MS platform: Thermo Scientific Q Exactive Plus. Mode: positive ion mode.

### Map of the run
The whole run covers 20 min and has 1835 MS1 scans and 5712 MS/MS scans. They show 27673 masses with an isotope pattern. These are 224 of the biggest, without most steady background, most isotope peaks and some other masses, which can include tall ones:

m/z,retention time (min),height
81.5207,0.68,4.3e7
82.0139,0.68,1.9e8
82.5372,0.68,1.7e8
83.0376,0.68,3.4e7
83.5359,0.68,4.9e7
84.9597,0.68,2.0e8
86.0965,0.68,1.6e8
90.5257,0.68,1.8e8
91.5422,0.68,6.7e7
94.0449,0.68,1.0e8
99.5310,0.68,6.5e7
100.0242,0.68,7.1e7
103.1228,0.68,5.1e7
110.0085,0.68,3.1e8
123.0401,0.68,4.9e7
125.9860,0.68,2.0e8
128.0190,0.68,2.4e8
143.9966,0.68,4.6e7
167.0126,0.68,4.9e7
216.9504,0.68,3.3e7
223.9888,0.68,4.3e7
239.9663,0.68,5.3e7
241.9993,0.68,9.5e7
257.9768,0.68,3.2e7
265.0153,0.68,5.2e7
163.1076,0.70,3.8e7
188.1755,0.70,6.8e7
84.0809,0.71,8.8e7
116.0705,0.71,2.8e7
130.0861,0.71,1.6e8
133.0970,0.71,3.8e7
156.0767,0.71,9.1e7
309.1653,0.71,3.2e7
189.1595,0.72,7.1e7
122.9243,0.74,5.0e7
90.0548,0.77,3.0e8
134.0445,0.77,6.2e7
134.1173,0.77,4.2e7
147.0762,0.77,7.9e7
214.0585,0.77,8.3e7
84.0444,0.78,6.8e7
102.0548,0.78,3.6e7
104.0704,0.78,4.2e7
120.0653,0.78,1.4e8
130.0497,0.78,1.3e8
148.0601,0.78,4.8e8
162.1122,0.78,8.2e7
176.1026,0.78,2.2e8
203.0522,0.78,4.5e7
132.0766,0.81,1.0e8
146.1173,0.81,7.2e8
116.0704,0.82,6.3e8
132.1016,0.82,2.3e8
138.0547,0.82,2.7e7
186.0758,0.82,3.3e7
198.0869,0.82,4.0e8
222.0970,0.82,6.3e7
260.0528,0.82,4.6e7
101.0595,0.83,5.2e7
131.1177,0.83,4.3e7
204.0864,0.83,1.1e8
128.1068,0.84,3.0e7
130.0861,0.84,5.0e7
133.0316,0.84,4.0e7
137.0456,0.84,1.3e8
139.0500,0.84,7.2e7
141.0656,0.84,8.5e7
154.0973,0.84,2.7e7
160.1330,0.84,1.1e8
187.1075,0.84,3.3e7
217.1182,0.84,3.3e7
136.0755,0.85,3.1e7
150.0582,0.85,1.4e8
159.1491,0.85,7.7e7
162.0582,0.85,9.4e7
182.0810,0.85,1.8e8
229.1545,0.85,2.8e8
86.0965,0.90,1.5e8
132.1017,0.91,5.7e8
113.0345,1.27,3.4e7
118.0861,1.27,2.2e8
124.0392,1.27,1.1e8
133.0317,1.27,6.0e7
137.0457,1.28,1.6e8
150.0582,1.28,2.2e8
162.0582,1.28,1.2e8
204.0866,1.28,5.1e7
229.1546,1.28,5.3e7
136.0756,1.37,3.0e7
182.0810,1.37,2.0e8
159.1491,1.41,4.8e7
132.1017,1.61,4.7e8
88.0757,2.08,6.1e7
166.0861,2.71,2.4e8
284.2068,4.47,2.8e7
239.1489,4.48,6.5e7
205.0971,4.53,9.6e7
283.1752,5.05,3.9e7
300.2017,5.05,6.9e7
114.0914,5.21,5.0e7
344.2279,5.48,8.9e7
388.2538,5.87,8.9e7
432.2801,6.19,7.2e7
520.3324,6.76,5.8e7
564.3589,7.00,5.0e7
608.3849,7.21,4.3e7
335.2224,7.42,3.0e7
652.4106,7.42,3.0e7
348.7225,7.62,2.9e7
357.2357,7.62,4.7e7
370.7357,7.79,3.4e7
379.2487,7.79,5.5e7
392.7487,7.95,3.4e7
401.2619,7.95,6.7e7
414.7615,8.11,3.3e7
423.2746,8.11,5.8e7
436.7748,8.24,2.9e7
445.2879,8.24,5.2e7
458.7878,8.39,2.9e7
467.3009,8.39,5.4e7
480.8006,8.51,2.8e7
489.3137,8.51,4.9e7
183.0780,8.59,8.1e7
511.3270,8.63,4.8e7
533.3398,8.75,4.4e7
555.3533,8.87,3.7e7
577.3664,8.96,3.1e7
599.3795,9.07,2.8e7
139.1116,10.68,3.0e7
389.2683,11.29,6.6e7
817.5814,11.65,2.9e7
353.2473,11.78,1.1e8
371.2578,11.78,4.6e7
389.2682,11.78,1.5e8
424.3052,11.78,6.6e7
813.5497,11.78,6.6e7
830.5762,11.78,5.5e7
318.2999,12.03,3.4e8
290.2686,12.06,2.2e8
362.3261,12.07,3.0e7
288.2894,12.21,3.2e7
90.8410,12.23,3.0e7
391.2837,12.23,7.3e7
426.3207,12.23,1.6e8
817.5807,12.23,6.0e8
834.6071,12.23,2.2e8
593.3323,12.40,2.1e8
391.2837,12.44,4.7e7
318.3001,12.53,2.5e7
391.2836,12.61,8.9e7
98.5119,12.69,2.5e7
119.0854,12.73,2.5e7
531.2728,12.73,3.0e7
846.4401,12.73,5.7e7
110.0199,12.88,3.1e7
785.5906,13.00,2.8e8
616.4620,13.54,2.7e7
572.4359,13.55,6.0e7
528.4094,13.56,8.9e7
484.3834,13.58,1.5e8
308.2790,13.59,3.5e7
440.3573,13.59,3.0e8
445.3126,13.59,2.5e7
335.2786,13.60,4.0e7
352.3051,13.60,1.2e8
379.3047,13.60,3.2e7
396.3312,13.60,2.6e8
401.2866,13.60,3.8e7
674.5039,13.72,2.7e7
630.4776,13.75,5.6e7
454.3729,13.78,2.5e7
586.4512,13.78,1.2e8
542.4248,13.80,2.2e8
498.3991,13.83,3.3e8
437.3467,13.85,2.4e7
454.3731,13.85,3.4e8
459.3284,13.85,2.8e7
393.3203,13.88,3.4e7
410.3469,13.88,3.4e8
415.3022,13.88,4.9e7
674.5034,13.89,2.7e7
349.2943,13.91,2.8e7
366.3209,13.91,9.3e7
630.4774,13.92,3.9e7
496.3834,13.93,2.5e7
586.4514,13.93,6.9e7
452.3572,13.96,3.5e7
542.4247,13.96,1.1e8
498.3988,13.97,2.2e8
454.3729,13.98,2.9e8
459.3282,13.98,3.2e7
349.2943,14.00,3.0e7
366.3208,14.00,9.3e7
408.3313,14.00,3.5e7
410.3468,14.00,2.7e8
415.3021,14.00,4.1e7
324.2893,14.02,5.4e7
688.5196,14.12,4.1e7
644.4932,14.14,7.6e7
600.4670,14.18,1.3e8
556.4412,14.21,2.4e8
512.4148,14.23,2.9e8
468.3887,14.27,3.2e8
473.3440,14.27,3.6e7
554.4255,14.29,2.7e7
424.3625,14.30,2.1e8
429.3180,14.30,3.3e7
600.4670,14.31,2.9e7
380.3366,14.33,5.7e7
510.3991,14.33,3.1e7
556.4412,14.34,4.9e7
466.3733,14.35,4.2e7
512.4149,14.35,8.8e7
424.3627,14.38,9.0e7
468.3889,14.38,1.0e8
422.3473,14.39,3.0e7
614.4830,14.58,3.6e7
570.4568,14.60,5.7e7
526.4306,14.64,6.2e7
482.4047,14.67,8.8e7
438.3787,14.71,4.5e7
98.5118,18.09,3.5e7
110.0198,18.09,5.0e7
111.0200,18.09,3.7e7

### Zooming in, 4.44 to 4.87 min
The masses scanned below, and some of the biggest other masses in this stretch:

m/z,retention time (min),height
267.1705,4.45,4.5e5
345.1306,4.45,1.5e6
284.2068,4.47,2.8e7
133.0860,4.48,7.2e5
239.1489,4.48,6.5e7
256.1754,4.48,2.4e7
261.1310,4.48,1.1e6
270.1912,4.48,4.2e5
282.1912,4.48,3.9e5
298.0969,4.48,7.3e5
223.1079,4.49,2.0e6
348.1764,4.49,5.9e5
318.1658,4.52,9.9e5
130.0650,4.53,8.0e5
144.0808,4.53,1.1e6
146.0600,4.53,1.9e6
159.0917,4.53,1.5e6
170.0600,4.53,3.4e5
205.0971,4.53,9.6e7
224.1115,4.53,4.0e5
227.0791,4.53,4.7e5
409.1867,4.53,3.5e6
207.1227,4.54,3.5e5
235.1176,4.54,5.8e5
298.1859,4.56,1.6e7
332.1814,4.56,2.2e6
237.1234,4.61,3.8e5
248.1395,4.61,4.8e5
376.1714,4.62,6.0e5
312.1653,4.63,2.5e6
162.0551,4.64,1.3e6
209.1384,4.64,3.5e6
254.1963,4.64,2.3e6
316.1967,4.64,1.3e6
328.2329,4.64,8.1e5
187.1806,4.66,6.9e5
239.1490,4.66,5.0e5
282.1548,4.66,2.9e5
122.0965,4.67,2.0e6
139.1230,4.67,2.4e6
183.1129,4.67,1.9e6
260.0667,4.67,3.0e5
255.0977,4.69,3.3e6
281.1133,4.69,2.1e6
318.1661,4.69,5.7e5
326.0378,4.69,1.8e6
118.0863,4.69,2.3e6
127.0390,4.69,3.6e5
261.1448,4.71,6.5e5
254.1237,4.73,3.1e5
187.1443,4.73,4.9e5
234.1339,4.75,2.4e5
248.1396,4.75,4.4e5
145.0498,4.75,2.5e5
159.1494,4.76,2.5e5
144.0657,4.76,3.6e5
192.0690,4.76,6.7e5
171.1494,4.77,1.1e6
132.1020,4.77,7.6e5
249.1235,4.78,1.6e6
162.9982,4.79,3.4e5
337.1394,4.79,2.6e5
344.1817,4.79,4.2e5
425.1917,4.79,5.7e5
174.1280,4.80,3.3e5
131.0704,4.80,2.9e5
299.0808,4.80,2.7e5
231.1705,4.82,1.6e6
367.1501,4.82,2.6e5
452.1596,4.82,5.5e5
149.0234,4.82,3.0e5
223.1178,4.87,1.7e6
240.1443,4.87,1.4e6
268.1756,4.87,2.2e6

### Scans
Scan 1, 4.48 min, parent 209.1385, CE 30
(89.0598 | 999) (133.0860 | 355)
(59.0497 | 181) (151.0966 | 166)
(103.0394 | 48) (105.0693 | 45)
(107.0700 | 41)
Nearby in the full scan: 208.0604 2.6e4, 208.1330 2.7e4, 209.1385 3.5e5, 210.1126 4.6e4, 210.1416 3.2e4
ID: Ion formula C9H21O5+; adduct and structure open. Likely class: Organooxygen compounds.
Annotated peaks: 151.0966: C6H15O4+ (loss of C3H6O); 107.0700: C4H11O3+; 105.0693: C8H9+; 103.0394: C4H7O3+; 89.0598: C4H9O2+; 59.0497: C3H7O+

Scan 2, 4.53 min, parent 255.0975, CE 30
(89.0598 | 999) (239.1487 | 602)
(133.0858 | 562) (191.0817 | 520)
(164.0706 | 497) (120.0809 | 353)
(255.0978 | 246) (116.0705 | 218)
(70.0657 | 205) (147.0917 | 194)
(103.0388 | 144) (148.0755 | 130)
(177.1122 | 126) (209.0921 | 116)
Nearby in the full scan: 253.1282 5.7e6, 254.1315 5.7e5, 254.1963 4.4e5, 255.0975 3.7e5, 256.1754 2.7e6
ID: Ion formula C11H15N2O5+; adduct and structure open. Likely class: Carboxylic acids and derivatives.
Annotated peaks: 255.0978: precursor; 209.0921: C10H13N2O3+ (loss of CH2O2); 191.0817: C10H11N2O2+ (loss of CH2O2 + H2O); 164.0706: C9H10NO2+ (loss of C2H5NO3); 148.0755: C9H10NO+; 147.0917: C9H11N2+; 120.0809: C8H10N+; 116.0705: C5H10NO2+; 103.0388: C4H7O3+; 89.0598: C4H9O2+; 70.0657: C4H8N+

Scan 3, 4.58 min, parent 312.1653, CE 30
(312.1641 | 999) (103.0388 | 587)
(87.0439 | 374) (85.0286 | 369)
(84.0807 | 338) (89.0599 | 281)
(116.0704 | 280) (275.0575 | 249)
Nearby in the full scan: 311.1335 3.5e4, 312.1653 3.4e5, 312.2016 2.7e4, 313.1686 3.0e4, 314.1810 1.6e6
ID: Formula only (level 4): ion C12H26NO8+; adduct uncertain.
Annotated peaks: 312.1641: precursor; 103.0388: C4H7O3+; 89.0599: C4H9O2+; 87.0439: C4H7O2+; 85.0286: C4H5O2+

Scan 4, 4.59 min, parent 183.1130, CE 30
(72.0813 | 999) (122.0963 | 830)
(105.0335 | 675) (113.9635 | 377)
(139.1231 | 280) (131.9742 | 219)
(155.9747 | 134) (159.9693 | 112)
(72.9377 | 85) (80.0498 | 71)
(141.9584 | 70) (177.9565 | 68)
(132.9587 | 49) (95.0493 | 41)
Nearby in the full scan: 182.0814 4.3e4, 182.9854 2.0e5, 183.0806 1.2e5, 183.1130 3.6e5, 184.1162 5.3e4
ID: Ion formula C9H15N2O2+; adduct and structure open. This ion alone may not settle the call.
Annotated peaks: 139.1231: C8H15N2+ (loss of CO2); 122.0963: C8H12N+ (loss of CH3NO2); 105.0335: C7H5O+; 95.0493: C6H7O+ (loss of C3H8N2O); 80.0498: C5H6N+; 72.0813: C4H10N+

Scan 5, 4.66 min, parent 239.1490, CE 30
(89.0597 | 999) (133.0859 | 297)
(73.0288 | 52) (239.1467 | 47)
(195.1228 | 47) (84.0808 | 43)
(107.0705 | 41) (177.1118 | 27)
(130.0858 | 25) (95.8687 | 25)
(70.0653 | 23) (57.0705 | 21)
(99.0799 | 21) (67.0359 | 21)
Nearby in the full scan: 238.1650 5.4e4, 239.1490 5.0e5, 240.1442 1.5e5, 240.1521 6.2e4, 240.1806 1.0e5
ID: [M+H]+ of C10H22O6, probably pentaethylene glycol, OCCOCCOCCOCCOCCO. Likely class: Organooxygen compounds.
Possible structures for C10H22O6 [M+H]+ (probability): pentaethylene glycol, OCCOCCOCCOCCOCCO: 0.88; something else: 0.12
Annotated peaks: 239.1467: precursor; 195.1228: C8H19O5+ (loss of C2H4O); 107.0705: C4H11O3+ (piece *OCCOCCO); 89.0597: C4H9O2+ (piece *CCOCCO); 73.0288: C3H5O2+

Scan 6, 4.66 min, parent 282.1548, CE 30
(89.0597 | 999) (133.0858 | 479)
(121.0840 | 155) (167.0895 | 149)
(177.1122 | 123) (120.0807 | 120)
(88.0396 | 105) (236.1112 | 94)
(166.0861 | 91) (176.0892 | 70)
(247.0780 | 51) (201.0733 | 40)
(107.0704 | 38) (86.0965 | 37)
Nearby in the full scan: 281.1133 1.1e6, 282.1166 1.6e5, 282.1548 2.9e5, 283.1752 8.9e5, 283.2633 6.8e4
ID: C11H24NO7+; most likely C11H23NO7 as [M+H]+. No structure assigned.
Possible structures for C11H23NO7 [M+H]+ (probability): NC(=O)OCCOCCOCCOCCOCCO: 0.18; something else: 0.82
Annotated peaks: 177.1122: C8H17O4+; 166.0861: C9H12NO2+; 120.0807: C8H10N+; 89.0597: C4H9O2+; 88.0396: C3H6NO2+

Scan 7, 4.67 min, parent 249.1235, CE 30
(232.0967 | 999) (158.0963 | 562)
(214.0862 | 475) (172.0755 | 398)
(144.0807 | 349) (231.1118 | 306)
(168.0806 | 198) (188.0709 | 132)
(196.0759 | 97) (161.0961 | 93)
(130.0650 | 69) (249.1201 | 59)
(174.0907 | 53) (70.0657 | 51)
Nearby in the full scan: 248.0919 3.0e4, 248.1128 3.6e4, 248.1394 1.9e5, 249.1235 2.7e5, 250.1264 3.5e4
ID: C13H17N2O3+; most likely C13H16N2O3 as [M+H]+. No structure assigned.
Possible structures for C13H16N2O3 [M+H]+ (probability): 2-amino-3-[2-(2-hydroxyethyl)-1H-indol-3-yl]propanoic acid, NC(Cc1c(CCO)[nH]c2ccccc12)C(=O)O: 0.19; NC(CC12OCCC1Nc1ccccc12)C(=O)O: 0.03; NC(CC12CCOC1Nc1ccccc12)C(=O)O: 0.03; something else: 0.75
Annotated peaks: 232.0967: C13H14NO3+ (loss of NH3); 231.1118: C13H15N2O2+ (loss of H2O); 214.0862: C13H12NO2+ (loss of H2O + NH3); 196.0759: C13H10NO+ (loss of 2 H2O + NH3); 188.0709: C11H10NO2+ (loss of C2H7NO); 174.0907: C11H12NO+ (loss of C2H5NO2); 172.0755: C11H10NO+ (loss of C2H7NO2); 168.0806: C12H10N+; 161.0961: C11H13O+ (loss of C2H4N2O2); 158.0963: C11H12N+ (loss of C2H5NO3); 144.0807: C10H10N+; 130.0650: C9H8N+; 70.0657: C4H8N+

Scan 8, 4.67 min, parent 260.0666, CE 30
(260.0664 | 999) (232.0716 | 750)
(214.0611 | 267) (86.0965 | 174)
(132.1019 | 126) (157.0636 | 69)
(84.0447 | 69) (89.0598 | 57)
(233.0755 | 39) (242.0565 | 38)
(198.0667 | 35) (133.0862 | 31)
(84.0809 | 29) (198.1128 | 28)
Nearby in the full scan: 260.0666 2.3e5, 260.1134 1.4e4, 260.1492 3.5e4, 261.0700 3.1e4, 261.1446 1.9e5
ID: Best formula C12H9N3O4 as [M+H]+; not identified further.
Annotated peaks: 260.0664: precursor; 242.0565: C12H8N3O3+ (loss of H2O); 232.0716: C11H10N3O3+ (loss of CO); 214.0611: C11H8N3O2+ (loss of CH2O2); 198.0667: C11H8N3O+ (loss of CH2O3); 84.0447: C4H6NO+

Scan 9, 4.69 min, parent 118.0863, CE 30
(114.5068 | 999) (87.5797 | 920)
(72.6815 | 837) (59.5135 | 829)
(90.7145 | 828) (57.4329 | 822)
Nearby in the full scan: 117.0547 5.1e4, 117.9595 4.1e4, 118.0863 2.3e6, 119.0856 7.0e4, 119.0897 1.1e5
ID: Best ion formula, uncertain: C5H12NO2+. This scan alone may not settle the call. Some main peaks are unassigned, so the spectrum may be mixed.

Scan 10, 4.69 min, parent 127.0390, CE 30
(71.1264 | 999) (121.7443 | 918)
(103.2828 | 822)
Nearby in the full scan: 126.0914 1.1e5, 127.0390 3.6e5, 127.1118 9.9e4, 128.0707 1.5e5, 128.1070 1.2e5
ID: Best ion formula, uncertain: C6H7O3+. This ion alone may not settle the call. Some main peaks are unassigned, so the spectrum may be mixed.

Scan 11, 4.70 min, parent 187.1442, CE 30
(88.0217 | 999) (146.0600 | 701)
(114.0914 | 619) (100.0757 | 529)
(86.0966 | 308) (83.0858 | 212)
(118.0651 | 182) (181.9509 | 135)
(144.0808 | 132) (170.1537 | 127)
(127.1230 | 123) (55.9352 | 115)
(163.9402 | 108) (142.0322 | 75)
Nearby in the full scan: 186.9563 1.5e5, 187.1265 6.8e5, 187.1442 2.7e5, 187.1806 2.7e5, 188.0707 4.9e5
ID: Ion formula C9H19N2O2+; adduct and structure open. This scan alone may not settle the call. Some main peaks are unassigned, so the spectrum may be mixed. The spectrum may be mixed.

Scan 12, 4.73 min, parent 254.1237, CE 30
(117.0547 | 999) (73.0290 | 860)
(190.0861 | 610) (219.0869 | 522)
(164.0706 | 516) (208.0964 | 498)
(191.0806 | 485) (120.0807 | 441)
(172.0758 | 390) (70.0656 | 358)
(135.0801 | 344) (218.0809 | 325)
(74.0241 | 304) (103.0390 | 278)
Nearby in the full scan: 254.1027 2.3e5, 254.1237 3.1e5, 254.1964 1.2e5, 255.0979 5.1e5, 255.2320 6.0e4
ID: Mass differences fit H2O + NH3 to 219.0869. Fragments with one fitting formula: 117.0547 C5H9O3+, 103.0390 C4H7O3+, 74.0241 C2H4NO2+, 73.0290 C3H5O2+, 70.0656 C4H8N+. The spectrum may be mixed.

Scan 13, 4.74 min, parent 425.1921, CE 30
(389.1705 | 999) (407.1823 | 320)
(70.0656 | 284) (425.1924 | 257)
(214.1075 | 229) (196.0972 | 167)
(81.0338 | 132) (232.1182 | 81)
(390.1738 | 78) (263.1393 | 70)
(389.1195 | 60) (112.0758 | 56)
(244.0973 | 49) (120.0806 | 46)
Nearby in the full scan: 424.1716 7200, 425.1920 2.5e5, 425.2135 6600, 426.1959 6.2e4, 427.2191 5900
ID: C20H29N2O8+; most likely C20H28N2O8 as [M+H]+. No structure assigned. Likely class: Carboxylic acids and derivatives.
Possible structures for C20H28N2O8 [M+H]+ (probability): O=C(O)C(Cc1ccccc1)NC(=O)C1CCCN1CC(=O)C(O)C(O)C(O)CO (in silico): 0.10; O=C(O)C(Cc1ccccc1)NC(=O)C1CCCN1CC1(O)OC(CO)C(O)C1O (in silico): 0.09; something else: 0.81
Annotated peaks: 425.1924: precursor; 407.1823: C20H27N2O7+ (loss of H2O); 389.1705: C20H25N2O6+ (loss of 2 H2O); 263.1393: C14H19N2O3+; 244.0973: C14H14NO3+; 232.1182: C10H18NO5+; 214.1075: C10H16NO4+; 196.0972: C10H14NO3+; 120.0806: C8H10N+; 112.0758: C6H10NO+; 81.0338: C5H5O+; 70.0656: C4H8N+

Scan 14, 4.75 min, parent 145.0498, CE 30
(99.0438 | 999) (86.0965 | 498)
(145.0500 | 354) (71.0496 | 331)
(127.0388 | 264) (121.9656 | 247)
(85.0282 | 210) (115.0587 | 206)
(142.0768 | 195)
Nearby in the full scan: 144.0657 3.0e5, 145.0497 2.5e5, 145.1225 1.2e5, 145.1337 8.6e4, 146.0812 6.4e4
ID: Mass differences fit CH2O2 to 99.0438, C2H2O3 to 71.0496. Fragments with one fitting formula: 127.0388 C6H7O3+, 99.0438 C5H7O2+, 85.0282 C4H5O2+, 71.0496 C4H7O+. The spectrum may be mixed.

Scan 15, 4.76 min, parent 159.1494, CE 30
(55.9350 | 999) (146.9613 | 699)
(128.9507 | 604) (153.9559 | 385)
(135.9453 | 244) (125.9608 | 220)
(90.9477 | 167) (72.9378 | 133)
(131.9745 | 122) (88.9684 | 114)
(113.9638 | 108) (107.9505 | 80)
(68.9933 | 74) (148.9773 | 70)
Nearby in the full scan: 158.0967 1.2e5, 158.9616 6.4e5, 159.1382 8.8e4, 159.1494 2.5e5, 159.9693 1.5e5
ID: Best ion formula, uncertain: C8H19N2O+. Possibly formed in the source. Some main peaks are unassigned, so the spectrum may be mixed. The spectrum may be mixed.

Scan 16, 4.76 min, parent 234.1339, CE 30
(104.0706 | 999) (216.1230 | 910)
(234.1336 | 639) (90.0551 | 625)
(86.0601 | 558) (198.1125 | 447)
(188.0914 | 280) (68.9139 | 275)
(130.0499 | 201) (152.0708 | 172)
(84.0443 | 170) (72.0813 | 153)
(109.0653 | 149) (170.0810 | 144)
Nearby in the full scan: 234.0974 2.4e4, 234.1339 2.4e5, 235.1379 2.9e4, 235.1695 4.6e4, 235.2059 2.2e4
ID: [M+H]+ of C10H19NO5; a weak lead is Hopantenic acid, CC(C)(CO)C(O)C(=O)NCCCC(=O)O or something close to it.
Possible structures for C10H19NO5 [M+H]+ (probability): Hopantenic acid, CC(C)(CO)C(O)C(=O)NCCCC(=O)O: 0.33; CC(CNC(=O)C(O)C(C)(C)CO)C(=O)O: 0.29; CC(CC(=O)O)NC(=O)C(O)C(C)(C)CO: 0.03; something else: 0.35
Annotated peaks: 234.1336: precursor; 216.1230: C10H18NO4+ (loss of H2O); 198.1125: C10H16NO3+ (loss of 2 H2O); 188.0914: C8H14NO4+ (loss of C2H6O); 170.0810: C8H12NO3+; 152.0708: C8H10NO2+; 130.0499: C5H8NO3+; 109.0653: C7H9O+; 104.0706: C4H10NO2+; 90.0551: C3H8NO2+; 86.0601: C4H8NO+; 84.0443: C4H6NO+; 72.0813: C4H10N+

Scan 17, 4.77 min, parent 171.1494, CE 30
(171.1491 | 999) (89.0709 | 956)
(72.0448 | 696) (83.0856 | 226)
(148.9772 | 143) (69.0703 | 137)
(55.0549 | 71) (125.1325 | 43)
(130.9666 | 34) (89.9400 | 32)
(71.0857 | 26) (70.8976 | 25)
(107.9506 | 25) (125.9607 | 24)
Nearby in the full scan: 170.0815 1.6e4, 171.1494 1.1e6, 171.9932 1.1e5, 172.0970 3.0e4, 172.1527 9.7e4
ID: C9H19N2O+; most likely C9H18N2O as [M+H]+. No structure assigned.
Possible structures for C9H18N2O [M+H]+ (probability): 3-Cyclohexyl-1,1-dimethylurea, CN(C)C(=O)NC1CCCCC1: 0.28; something else: 0.72
Annotated peaks: 171.1491: precursor; 89.0709: C3H9N2O+ (loss of C6H10); 83.0856: C6H11+ (loss of C3H8N2O); 72.0448: C3H6NO+ (loss of C6H13N); 69.0703: C5H9+; 55.0549: C4H7+

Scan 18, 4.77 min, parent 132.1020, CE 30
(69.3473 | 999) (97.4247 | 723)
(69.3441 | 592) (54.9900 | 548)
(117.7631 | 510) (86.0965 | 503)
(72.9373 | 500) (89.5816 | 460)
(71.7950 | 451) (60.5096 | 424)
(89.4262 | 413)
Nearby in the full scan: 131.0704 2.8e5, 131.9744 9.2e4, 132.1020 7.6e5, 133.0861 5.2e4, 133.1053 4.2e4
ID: C6H14NO2+; most likely C6H13NO2 as [M+H]+. No structure assigned. Some main peaks are unassigned, so the spectrum may be mixed.

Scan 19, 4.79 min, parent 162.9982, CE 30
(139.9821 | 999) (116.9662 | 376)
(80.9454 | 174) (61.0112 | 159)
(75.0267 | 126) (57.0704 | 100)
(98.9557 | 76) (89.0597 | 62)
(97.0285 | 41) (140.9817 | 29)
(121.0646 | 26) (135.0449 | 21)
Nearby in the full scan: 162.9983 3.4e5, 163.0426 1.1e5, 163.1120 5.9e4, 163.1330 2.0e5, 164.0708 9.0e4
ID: Reads as inorganic or metal-containing ion. The spectrum may be mixed.

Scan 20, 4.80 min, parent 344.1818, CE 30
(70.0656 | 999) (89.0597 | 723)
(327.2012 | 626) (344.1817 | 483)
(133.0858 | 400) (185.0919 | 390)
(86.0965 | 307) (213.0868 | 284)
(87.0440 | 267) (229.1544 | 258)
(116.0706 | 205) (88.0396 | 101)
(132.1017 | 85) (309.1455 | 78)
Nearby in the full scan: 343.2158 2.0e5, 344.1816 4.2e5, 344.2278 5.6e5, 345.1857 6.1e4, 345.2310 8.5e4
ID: [M+H]+ of C15H25N3O6; a weak lead is Asp-Pro-Ile, CCC(C)C(NC(=O)C1CCCN1C(=O)C(N)CC(=O)O)C(=O)O or something close to it. This scan alone may not settle the call. The spectrum may be mixed.
Possible structures for C15H25N3O6 [M+H]+ (probability): Asp-Pro-Ile, CCC(C)C(NC(=O)C1CCCN1C(=O)C(N)CC(=O)O)C(=O)O: 0.22; Asp-Pro-Leu, CC(C)CC(NC(=O)C1CCCN1C(=O)C(N)CC(=O)O)C(=O)O: 0.14; something else: 0.64
Annotated peaks: 344.1817: precursor; 309.1455: C15H21N2O5+ (loss of H2O + NH3); 229.1544: C11H21N2O3+; 213.0868: C9H13N2O4+; 185.0919: C8H13N2O3+; 132.1017: C6H14NO2+; 116.0706: C5H10NO2+; 89.0597: C4H9O2+; 88.0396: C3H6NO2+; 87.0440: C4H7O2+; 86.0965: C5H12N+; 70.0656: C4H8N+

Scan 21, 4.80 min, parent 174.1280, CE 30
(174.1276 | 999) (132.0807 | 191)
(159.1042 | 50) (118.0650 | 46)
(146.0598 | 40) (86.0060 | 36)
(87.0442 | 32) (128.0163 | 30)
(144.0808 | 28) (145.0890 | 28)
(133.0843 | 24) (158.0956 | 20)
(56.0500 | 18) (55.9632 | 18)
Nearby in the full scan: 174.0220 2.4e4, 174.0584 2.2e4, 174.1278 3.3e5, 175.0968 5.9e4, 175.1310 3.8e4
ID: Tentatively 2,2,4-Trimethyl-1,2-dihydroquinoline, CC1=CC(C)(C)Nc2ccccc21 (C12H15N, [M+H]+). Likely class: Quinolines and derivatives.
Possible structures for C12H15N [M+H]+ (probability): 2,2,4-Trimethyl-1,2-dihydroquinoline, CC1=CC(C)(C)Nc2ccccc21: 0.62; something else: 0.38
Annotated peaks: 174.1276: precursor; 159.1042: C11H13N+•; 158.0956: C11H12N+ (loss of CH4); 145.0890: C10H11N+•; 144.0808: C10H10N+ (loss of C2H6); 132.0807: C9H10N+ (loss of C3H6); 118.0650: C8H8N+ (loss of C4H8); 56.0500: C3H6N+

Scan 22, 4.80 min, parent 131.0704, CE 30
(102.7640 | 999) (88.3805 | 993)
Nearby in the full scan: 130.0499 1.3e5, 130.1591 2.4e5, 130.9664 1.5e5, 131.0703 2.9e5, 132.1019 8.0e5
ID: Best ion formula, uncertain: C6H11O3+. This scan alone may not settle the call. Some main peaks are unassigned, so the spectrum may be mixed.

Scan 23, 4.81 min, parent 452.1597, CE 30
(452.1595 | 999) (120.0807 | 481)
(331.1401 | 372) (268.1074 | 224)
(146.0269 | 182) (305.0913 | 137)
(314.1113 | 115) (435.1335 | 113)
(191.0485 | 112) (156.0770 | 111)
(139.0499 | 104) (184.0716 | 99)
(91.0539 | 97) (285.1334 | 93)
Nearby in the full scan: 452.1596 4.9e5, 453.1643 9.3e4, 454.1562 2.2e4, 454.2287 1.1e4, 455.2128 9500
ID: Ion formula C19H26N5O6S+; adduct and structure open.
Annotated peaks: 452.1595: precursor; 435.1335: C19H23N4O6S+ (loss of NH3); 331.1401: C16H19N4O4+; 184.0716: C7H10N3O3+; 156.0770: C6H10N3O2+; 146.0269: C5H8NO2S+; 139.0499: C6H7N2O2+; 120.0807: C8H10N+; 91.0539: C7H7+

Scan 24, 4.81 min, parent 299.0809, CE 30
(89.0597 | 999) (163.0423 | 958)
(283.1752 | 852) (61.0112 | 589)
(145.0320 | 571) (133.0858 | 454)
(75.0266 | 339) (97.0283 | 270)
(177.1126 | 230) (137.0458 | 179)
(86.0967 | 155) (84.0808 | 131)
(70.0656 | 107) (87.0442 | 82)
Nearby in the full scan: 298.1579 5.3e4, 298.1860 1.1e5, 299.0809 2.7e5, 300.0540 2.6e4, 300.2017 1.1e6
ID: Tentatively 5'-Methylthioinosine, CSCC1OC(n2cnc3c(=O)[nH]cnc32)C(O)C1O (C11H14N4O4S, [M+H]+). Likely class: 5'-deoxyribonucleosides.
Possible structures for C11H14N4O4S [M+H]+ (probability): 5'-Methylthioinosine, CSCC1OC(n2cnc3c(=O)[nH]cnc32)C(O)C1O: 0.66; CSC1OC(Cn2cnc3c(=O)[nH]cnc32)C(O)C1O: 0.05; something else: 0.29
Annotated peaks: 177.1126: C9H13N4+; 163.0423: C6H11O3S+; 145.0320: C6H9O2S+; 137.0458: C5H5N4O+; 97.0283: C5H5O2+; 89.0597: C4H9O2+; 87.0442: C4H7O2+; 86.0967: C5H12N+; 84.0808: C5H10N+; 75.0266: C3H7S+; 70.0656: C4H8N+; 61.0112: C2H5S+

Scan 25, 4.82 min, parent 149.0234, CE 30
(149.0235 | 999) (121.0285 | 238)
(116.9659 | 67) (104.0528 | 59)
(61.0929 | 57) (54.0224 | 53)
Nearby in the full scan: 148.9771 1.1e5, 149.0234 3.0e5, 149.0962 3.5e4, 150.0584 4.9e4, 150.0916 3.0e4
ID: Best ion formula, uncertain: C8H5O3+. Possibly formed in the source.
Annotated peaks: 149.0235: precursor; 121.0285: C7H5O2+ (loss of CO)

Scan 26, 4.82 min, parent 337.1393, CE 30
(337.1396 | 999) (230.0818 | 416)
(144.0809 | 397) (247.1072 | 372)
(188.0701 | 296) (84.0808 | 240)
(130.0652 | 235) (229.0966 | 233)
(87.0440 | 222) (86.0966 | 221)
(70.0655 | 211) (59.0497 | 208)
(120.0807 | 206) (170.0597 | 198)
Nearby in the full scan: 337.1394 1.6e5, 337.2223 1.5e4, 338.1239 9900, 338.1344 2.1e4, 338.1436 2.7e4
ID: Best formula C16H20N2O6 as [M+H]+; not identified further.
Annotated peaks: 337.1396: precursor; 247.1072: C13H15N2O3+ (loss of C3H6O3); 230.0818: C13H12NO3+; 229.0966: C13H13N2O2+; 188.0701: C11H10NO2+; 170.0597: C11H8NO+; 144.0809: C10H10N+; 130.0652: C9H8N+; 120.0807: C8H10N+; 87.0440: C4H7O2+; 86.0966: C5H12N+; 84.0808: C5H10N+; 70.0655: C4H8N+; 59.0497: C3H7O+

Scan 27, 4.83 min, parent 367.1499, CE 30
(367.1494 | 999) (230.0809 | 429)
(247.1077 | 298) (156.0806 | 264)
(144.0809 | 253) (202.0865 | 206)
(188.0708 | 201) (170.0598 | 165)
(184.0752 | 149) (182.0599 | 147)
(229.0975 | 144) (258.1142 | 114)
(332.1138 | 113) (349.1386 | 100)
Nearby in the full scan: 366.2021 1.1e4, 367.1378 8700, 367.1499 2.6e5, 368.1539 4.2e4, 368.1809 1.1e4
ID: Mass differences fit H2O to 349.1386, H2O + NH3 to 332.1138. Ranked ion formulas (unconfirmed): C17H23N2O7+ 0.96. Top candidate: [M+H]+ of C17H22N2O7. Under C17H23N2O7+: assigned ions: 349.1386 C17H21N2O6+, 332.1138 C17H18NO6+, 247.1077 C13H15N2O3+, 230.0809 C13H12NO3+, 229.0975 C13H13N2O2+, 202.0865 C12H12NO2+, 188.0708 C11H10NO2+, 184.0752 C12H10NO+, 182.0599 C12H8NO+, 170.0598 C11H8NO+, 156.0806 C11H10N+, 144.0809 C10H10N+.

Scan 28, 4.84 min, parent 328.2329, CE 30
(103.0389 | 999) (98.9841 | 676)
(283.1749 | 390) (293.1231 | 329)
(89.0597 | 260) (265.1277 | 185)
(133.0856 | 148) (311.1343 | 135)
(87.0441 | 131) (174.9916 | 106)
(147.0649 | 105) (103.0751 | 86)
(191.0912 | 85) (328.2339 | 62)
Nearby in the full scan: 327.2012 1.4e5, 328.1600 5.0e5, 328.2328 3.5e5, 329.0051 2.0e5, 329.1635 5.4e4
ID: Best ion formula, uncertain: C14H34NO7+. This spectrum alone may not be enough to confirm it. The spectrum may be mixed.
Possible structures for C14H30O7 [M+NH4]+ (probability): CCC(CO)(CO)COCCOCCOCCOCCO: 0.22; something else: 0.78
Annotated peaks: 328.2339: precursor; 283.1749: C12H27O7+ (loss of C2H7N); 147.0649: C6H11O4+; 103.0751: C5H11O2+; 103.0389: C4H7O3+; 89.0597: C4H9O2+; 87.0441: C4H7O2+

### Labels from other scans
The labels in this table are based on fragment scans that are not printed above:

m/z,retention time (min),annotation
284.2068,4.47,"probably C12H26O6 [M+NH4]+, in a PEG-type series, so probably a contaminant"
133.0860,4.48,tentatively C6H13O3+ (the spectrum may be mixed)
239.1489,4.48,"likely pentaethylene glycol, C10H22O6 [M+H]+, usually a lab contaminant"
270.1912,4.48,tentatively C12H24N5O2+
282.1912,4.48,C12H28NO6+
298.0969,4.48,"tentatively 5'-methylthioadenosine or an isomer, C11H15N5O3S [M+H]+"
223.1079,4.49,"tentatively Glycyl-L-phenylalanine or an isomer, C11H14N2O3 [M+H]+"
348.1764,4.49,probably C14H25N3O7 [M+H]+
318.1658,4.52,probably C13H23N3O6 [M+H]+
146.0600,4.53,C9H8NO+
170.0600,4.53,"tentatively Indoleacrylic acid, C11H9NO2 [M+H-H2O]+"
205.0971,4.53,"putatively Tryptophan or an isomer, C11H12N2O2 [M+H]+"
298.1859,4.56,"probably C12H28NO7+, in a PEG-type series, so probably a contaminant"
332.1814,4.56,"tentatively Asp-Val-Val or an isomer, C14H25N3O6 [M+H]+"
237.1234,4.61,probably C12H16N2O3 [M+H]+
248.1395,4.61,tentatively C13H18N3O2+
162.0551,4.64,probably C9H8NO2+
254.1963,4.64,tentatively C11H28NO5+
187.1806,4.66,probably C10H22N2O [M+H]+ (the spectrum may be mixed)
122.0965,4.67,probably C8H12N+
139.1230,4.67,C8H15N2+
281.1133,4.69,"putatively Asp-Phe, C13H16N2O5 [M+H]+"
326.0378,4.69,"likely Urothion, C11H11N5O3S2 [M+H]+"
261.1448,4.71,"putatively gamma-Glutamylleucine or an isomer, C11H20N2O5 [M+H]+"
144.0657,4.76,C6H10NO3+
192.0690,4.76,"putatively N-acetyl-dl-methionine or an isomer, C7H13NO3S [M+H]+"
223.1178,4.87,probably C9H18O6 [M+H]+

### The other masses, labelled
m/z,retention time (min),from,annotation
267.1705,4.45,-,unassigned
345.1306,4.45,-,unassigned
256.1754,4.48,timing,"probably [M+NH4]+ of the molecule that gives 239.1489 (likely pentaethylene glycol), usually a lab contaminant"
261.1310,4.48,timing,"probably [M+Na]+ of the molecule that gives 239.1489 (likely pentaethylene glycol), usually a lab contaminant"
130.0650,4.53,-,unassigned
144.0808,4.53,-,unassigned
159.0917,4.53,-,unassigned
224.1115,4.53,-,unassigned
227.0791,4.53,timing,probably [M+Na]+ of the molecule that gives 205.0971 (putatively Tryptophan or an isomer)
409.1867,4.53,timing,probably [2M+H]+ of the molecule that gives 205.0971 (putatively Tryptophan or an isomer)
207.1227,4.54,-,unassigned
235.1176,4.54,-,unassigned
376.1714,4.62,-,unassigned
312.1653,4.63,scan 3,C12H26NO8+
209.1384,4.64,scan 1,C9H21O5+
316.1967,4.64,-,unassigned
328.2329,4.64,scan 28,tentatively C14H34NO7+ (the spectrum may be mixed)
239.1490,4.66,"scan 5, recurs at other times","likely pentaethylene glycol, C10H22O6 [M+H]+, usually a lab contaminant (perhaps background, or a peak's tail)"
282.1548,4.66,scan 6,probably C11H23NO7 [M+H]+
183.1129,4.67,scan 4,probably C9H15N2O2+
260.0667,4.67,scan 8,probably C12H9N3O4 [M+H]+
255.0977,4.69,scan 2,C11H15N2O5+
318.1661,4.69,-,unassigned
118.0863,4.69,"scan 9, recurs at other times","tentatively C5H12NO2+ (the spectrum may be mixed) (perhaps background, or a peak's tail)"
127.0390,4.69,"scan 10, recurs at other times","tentatively C6H7O3+ (the spectrum may be mixed) (perhaps background, or a peak's tail)"
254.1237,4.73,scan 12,unassigned
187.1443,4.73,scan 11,probably C9H19N2O2+ (the spectrum may be mixed)
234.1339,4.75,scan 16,"tentatively Hopantenic acid or an isomer, C10H19NO5 [M+H]+"
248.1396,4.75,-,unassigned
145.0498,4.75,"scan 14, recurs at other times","unassigned (perhaps background, or a peak's tail)"
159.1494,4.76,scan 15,tentatively C8H19N2O+ (the spectrum may be mixed)
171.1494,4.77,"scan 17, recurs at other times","probably C9H18N2O [M+H]+ (perhaps background, or a peak's tail)"
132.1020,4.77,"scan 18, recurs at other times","probably C6H13NO2 [M+H]+ (the spectrum may be mixed) (perhaps background, or a peak's tail)"
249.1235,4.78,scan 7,probably C13H16N2O3 [M+H]+
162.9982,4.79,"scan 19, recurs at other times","probably an inorganic or metal-containing ion (perhaps background, or a peak's tail)"
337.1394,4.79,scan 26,probably C16H20N2O6 [M+H]+
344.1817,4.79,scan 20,"tentatively Asp-Pro-Ile or an isomer, C15H25N3O6 [M+H]+ (the spectrum may be mixed)"
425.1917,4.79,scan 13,probably C20H28N2O8 [M+H]+
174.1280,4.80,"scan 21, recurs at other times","tentatively 2,2,4-Trimethyl-1,2-dihydroquinoline, C12H15N [M+H]+, usually a lab contaminant (perhaps background, or a peak's tail)"
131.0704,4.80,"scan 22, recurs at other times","tentatively C6H11O3+ (the spectrum may be mixed) (perhaps background, or a peak's tail)"
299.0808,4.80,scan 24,"tentatively 5'-Methylthioinosine, C11H14N4O4S [M+H]+"
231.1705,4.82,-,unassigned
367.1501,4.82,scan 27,unassigned
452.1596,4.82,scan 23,C19H26N5O6S+
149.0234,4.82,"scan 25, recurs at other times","tentatively C8H5O3+ (perhaps background, or a peak's tail)"
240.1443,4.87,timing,probably [M+NH4]+ of the molecule that gives 223.1178 (C9H18O6)
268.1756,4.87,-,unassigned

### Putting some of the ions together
- At 4.48 min, 3 masses probably come from one molecule, likely pentaethylene glycol (C10H22O6), usually a lab contaminant: 239.1489 [M+H]+, 261.1310 [M+Na]+ and 256.1754 [M+NH4]+.
- At 4.53 min, 3 masses probably come from one molecule, putatively Tryptophan or an isomer (C11H12N2O2): 205.0971 [M+H]+, 227.0791 [M+Na]+ and 409.1867 [2M+H]+.
- At 4.87 min, 2 masses probably come from one molecule, C9H18O6: 223.1178 [M+H]+ and 240.1443 [M+NH4]+.